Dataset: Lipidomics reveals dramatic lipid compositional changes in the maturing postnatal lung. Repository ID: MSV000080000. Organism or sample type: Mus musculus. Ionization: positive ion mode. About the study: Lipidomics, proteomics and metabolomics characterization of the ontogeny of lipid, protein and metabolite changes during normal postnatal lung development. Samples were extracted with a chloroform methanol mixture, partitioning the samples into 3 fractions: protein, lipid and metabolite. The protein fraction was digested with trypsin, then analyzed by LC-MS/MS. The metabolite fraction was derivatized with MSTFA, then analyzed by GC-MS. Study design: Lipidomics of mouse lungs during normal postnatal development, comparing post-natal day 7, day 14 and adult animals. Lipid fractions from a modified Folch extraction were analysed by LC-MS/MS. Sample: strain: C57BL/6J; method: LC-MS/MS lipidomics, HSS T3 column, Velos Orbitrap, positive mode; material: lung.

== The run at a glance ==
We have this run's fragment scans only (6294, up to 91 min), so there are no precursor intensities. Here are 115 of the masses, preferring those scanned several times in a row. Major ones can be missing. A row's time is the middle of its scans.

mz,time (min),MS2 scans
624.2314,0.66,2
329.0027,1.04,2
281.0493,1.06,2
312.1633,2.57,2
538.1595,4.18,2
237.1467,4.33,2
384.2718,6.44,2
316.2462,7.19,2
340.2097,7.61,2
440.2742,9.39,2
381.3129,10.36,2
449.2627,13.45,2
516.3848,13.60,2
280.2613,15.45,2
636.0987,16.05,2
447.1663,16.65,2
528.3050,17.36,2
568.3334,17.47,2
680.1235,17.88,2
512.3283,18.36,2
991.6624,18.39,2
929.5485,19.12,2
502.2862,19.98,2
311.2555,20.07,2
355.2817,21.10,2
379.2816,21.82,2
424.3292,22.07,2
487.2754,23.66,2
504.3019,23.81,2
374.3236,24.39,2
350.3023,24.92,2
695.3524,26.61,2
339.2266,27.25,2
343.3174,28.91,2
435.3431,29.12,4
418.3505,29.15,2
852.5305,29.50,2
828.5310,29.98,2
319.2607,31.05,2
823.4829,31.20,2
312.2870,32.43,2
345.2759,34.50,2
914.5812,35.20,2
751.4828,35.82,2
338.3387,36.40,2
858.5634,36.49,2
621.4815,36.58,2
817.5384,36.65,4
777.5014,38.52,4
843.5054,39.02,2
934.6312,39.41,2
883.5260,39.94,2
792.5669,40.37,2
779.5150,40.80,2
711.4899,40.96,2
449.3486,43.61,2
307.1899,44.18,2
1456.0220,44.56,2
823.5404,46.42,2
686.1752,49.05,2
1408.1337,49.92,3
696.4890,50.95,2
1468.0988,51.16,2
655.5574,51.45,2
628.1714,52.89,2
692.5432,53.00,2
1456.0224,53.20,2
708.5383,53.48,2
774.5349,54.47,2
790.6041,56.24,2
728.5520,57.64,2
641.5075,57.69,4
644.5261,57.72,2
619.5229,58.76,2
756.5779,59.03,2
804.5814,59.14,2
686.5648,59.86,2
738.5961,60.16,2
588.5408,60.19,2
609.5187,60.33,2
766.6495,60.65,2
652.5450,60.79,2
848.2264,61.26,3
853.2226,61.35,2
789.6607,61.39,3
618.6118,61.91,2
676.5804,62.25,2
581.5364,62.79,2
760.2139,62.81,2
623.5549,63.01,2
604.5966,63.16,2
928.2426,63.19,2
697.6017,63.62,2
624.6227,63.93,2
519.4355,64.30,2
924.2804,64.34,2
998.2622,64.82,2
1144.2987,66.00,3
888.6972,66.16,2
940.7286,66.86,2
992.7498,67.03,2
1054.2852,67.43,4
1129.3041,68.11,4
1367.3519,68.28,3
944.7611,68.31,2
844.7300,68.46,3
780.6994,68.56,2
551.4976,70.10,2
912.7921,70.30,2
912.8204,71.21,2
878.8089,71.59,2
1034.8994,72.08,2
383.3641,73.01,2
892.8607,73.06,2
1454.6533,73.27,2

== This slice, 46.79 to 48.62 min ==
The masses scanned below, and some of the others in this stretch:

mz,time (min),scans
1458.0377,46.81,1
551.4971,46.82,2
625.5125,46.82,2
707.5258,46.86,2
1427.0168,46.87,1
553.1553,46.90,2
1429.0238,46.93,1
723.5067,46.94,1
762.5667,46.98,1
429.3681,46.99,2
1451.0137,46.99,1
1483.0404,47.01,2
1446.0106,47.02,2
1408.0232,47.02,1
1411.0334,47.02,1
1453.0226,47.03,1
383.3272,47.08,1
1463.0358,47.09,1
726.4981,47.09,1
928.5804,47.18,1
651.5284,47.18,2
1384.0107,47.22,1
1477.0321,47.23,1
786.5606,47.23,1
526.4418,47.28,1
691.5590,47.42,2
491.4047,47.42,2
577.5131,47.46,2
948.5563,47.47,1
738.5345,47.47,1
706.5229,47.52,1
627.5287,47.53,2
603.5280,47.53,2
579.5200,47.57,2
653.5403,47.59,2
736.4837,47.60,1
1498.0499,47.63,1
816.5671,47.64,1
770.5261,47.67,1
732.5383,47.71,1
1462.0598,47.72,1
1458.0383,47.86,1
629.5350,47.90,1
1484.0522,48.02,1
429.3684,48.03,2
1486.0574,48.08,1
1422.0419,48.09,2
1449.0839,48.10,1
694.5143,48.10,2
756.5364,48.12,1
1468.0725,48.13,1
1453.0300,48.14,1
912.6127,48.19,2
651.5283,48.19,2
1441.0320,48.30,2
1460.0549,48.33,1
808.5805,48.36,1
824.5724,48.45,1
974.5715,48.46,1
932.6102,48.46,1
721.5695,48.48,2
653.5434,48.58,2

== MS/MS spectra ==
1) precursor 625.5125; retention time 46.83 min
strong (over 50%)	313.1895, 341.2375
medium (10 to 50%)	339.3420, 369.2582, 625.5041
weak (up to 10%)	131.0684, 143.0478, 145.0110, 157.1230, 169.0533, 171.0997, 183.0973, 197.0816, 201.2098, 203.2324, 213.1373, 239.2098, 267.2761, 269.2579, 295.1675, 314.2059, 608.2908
The ion is C41H69O4+. This scan alone may not settle the call. Much of the strong signal is not assigned to this ion.

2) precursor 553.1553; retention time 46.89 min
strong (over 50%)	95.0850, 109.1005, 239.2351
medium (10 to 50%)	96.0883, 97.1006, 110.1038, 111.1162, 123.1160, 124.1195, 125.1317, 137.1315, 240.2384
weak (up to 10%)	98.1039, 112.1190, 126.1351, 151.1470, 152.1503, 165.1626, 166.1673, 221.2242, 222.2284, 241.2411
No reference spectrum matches. Formula candidates: C18H33O19+ 0.28. By mass alone: 165.1626 C12H21+, 151.1470 C11H19+, 137.1315 C10H17+, 125.1317 C9H17+, 123.1160 C9H15+, 111.1162 C8H15+, 109.1005 C8H13+, 97.1006 C7H13+, 95.0850 C7H11+.

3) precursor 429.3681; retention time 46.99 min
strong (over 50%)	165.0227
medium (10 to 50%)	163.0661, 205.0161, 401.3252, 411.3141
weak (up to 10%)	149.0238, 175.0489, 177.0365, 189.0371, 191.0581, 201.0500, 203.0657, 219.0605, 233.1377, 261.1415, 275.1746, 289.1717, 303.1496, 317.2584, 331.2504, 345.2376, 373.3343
The ion is C29H49O2+. This scan alone may not settle the call. Much of the strong signal is not assigned to this ion.

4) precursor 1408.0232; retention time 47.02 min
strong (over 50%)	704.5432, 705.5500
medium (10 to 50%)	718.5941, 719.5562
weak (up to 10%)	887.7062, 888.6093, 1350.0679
Tentative composition C76H149N2O16P2+. Another ion of the same compound would help confirm this. Much of the strong signal is not assigned to this ion.

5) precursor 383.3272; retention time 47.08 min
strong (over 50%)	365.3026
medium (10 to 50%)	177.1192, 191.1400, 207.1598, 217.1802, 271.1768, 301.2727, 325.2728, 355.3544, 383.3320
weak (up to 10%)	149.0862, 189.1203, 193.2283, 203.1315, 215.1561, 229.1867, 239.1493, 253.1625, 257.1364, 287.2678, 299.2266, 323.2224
The ion is C27H43O+. This scan alone may not settle the call. Much of the strong signal is not assigned to this ion.

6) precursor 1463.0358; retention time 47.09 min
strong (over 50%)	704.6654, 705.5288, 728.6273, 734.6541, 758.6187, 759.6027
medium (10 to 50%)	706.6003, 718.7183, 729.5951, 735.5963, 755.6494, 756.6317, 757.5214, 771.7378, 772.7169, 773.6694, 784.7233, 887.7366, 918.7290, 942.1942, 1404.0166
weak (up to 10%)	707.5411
Tentative composition C76H154NO20P2+. Another ion of the same compound would help confirm this. Much of the strong signal is not assigned to this ion.

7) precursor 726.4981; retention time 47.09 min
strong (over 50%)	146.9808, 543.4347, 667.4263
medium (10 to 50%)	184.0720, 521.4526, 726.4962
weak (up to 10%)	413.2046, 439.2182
Likely formula C38H74NO8P ([M+Na]+, ion C38H74NNaO8P+). Estimated probability 0.87. Class: Glycerophospholipids.
Annotated peaks: m/z 146.9808 C2H5NaO4P+ | m/z 543.4347 C33H60NaO4+ (C5H14NO4P lost) | m/z 667.4263 C35H65NaO8P+ (C3H9N lost) | m/z 726.4962 C38H74NNaO8P+ precursor

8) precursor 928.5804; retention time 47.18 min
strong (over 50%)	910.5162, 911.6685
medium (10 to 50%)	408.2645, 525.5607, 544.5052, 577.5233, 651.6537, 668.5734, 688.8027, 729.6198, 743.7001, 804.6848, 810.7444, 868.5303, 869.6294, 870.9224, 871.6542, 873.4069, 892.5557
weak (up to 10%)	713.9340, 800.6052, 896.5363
Tentative composition C49H87NO13P+. Another ion of the same compound would help confirm this. Much of the strong signal is not assigned to this ion.

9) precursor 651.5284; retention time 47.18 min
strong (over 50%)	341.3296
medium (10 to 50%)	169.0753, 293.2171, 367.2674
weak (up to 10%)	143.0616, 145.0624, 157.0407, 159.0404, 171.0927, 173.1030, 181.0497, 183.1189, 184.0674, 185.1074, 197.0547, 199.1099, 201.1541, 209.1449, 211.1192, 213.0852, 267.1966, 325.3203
The ion is C43H71O4+. This scan alone may not settle the call. Much of the strong signal is not assigned to this ion.

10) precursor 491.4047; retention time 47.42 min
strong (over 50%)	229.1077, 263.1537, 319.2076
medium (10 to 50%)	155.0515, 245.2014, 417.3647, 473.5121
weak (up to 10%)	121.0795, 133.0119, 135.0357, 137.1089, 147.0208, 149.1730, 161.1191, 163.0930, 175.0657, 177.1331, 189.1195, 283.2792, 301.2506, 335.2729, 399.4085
The ion is C31H55O4+. This scan alone may not settle the call. Much of the strong signal is not assigned to this ion.

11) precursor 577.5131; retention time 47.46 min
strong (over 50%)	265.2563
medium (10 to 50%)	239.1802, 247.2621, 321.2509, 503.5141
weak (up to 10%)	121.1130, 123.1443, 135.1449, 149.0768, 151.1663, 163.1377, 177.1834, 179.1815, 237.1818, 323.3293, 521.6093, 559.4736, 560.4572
The ion is C37H69O4+. This scan alone may not settle the call.

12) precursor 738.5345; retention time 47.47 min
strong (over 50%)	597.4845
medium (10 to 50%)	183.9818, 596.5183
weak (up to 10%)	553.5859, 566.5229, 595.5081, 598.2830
Tentative composition C42H77NO7P+. This scan alone may not settle the call. Estimated probability 0.57.
Annotated peaks: m/z 597.4845 C39H65O4+

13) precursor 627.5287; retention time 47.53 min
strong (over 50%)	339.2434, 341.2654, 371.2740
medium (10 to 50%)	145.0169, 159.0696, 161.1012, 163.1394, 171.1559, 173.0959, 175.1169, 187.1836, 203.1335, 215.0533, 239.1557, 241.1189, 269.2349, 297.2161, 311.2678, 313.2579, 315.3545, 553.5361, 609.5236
The ion is C41H71O4+. This scan alone may not settle the call. Much of the strong signal is not assigned to this ion.

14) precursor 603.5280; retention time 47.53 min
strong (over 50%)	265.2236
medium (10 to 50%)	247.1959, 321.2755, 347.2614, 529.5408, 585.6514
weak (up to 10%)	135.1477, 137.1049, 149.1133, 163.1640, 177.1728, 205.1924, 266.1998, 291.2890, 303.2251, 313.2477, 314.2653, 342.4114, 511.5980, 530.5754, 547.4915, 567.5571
The ion is C39H71O4+. This scan alone may not settle the call. Much of the strong signal is not assigned to this ion.

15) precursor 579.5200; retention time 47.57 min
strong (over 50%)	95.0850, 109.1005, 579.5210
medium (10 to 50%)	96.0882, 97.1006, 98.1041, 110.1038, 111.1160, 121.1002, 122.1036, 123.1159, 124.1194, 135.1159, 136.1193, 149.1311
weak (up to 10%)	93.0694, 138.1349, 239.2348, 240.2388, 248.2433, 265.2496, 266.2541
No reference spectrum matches. Formula candidates: C39H67N2O+ 0.12. By mass alone: 149.1311 C11H17+, 135.1159 C10H15+, 123.1159 C9H15+, 121.1002 C9H13+, 111.1160 C8H15+, 109.1005 C8H13+, 97.1006 C7H13+, 95.0850 C7H11+, 93.0694 C7H9+.

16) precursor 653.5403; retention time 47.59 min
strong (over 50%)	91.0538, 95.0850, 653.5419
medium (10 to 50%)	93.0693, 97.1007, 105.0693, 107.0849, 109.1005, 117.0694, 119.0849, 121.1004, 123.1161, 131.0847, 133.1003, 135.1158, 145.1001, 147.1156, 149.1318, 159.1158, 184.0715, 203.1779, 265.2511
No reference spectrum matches. Formula candidates: C38H73N2O6+ 0.47. By mass alone: 159.1158 C12H15+, 149.1318 C11H17+, 147.1156 C11H15+, 145.1001 C11H13+, 135.1158 C10H15+, 133.1003 C10H13+, 131.0847 C10H11+, 123.1161 C9H15+, 121.1004 C9H13+, 119.0849 C9H11+, 117.0694 C9H9+, 109.1005 C8H13+, 107.0849 C8H11+, 105.0693 C8H9+, 97.1007 C7H13+, 95.0850 C7H11+, 93.0693 C7H9+, 91.0538 C7H7+. Possible markers: 91.0538 (benzyl or tropylium).

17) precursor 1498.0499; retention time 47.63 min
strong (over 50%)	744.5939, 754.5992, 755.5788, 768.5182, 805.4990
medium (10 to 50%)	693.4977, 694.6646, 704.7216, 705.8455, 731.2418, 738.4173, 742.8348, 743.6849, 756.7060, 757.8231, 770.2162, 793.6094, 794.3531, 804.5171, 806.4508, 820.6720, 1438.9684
Tentative composition C84H152N2NaO14P2+. Another ion of the same compound would help confirm this. Much of the strong signal is not assigned to this ion.

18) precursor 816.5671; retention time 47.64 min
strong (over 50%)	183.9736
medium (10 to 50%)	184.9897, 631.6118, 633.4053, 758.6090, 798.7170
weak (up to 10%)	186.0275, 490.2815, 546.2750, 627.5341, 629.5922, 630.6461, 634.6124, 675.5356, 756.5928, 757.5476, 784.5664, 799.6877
Tentative composition C44H83NO10P+.

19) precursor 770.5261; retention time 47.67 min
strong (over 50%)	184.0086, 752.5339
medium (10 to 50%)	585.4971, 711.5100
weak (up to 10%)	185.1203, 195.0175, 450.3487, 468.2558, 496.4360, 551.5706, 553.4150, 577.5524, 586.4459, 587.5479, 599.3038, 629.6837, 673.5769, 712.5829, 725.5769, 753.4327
Tentative composition C42H77NO9P+.

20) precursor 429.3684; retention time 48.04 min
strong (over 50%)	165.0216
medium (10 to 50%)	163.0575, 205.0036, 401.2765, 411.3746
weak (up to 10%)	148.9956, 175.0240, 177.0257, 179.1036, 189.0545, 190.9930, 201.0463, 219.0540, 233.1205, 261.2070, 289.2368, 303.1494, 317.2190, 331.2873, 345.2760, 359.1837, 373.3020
The ion is C29H49O2+. This scan alone may not settle the call. Much of the strong signal is not assigned to this ion.

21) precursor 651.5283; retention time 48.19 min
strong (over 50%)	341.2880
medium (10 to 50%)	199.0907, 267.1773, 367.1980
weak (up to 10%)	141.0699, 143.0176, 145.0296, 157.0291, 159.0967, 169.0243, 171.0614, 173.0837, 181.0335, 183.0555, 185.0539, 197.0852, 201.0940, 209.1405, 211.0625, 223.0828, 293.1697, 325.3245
The ion is C43H71O4+. This scan alone may not settle the call. Much of the strong signal is not assigned to this ion.

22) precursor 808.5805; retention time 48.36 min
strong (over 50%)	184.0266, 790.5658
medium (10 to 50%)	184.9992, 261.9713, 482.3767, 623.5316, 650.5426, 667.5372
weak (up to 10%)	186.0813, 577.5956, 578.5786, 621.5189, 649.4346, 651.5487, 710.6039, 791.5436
A weak lead: PC 34:2;O2, C42H80NO10P, [M+NH4]+. What was isolated is the M+1 isotope of that ion. Estimated probability 0.55.

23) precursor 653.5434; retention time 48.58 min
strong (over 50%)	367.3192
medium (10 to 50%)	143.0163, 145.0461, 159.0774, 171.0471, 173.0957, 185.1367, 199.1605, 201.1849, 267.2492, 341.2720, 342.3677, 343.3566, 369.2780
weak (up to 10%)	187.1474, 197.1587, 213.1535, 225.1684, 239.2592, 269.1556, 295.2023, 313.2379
The ion is C43H73O4+. This scan alone may not settle the call.

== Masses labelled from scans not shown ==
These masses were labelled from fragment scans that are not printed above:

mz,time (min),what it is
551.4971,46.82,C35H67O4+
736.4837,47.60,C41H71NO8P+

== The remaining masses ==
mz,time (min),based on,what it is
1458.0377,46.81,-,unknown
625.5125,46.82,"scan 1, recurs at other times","probably C41H69O4+ (the spectrum may be mixed) (perhaps background, or a peak's tail)"
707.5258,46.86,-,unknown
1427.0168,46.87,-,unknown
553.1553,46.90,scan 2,unknown
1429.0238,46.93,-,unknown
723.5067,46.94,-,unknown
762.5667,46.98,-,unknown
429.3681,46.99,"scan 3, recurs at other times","probably C29H49O2+ (the spectrum may be mixed) (perhaps background, or a peak's tail)"
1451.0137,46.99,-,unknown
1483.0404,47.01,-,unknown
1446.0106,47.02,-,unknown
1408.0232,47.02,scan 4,tentatively C76H149N2O16P2+ (the spectrum may be mixed)
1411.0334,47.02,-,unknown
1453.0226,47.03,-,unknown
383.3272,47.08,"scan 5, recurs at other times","probably C27H43O+ (the spectrum may be mixed) (perhaps background, or a peak's tail)"
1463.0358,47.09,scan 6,tentatively C76H154NO20P2+ (the spectrum may be mixed)
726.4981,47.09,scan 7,probably C38H74NO8P [M+Na]+
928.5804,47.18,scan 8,tentatively C49H87NO13P+ (the spectrum may be mixed)
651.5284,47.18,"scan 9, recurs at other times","probably C43H71O4+ (the spectrum may be mixed) (perhaps background, or a peak's tail)"
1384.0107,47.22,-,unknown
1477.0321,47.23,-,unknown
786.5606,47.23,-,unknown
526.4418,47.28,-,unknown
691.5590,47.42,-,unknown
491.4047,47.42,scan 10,probably C31H55O4+ (the spectrum may be mixed)
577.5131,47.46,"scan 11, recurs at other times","probably C37H69O4+ (perhaps background, or a peak's tail)"
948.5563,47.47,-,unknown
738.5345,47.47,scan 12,tentatively C42H77NO7P+
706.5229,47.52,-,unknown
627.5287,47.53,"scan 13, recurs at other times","probably C41H71O4+ (the spectrum may be mixed) (perhaps background, or a peak's tail)"
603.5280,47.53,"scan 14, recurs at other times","probably C39H71O4+ (the spectrum may be mixed) (perhaps background, or a peak's tail)"
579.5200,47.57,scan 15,unknown
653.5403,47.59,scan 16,unknown
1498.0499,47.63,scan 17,tentatively C84H152N2NaO14P2+ (the spectrum may be mixed)
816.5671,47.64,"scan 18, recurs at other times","tentatively C44H83NO10P+ (perhaps background, or a peak's tail)"
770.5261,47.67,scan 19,tentatively C42H77NO9P+
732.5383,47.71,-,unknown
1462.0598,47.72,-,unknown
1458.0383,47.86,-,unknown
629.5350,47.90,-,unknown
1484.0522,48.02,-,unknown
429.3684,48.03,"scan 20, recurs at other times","probably C29H49O2+ (the spectrum may be mixed) (perhaps background, or a peak's tail)"
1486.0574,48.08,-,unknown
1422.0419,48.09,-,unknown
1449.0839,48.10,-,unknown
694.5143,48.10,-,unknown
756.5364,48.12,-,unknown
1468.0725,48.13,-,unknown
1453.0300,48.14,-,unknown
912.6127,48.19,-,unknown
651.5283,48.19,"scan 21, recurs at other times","probably C43H71O4+ (the spectrum may be mixed) (perhaps background, or a peak's tail)"
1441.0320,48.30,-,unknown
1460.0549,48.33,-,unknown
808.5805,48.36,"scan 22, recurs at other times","perhaps an isotope peak of C42H84N2O10P+ (perhaps background, or a peak's tail)"
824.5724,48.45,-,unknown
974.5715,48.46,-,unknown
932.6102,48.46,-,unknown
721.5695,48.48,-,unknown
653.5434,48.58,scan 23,probably C43H73O4+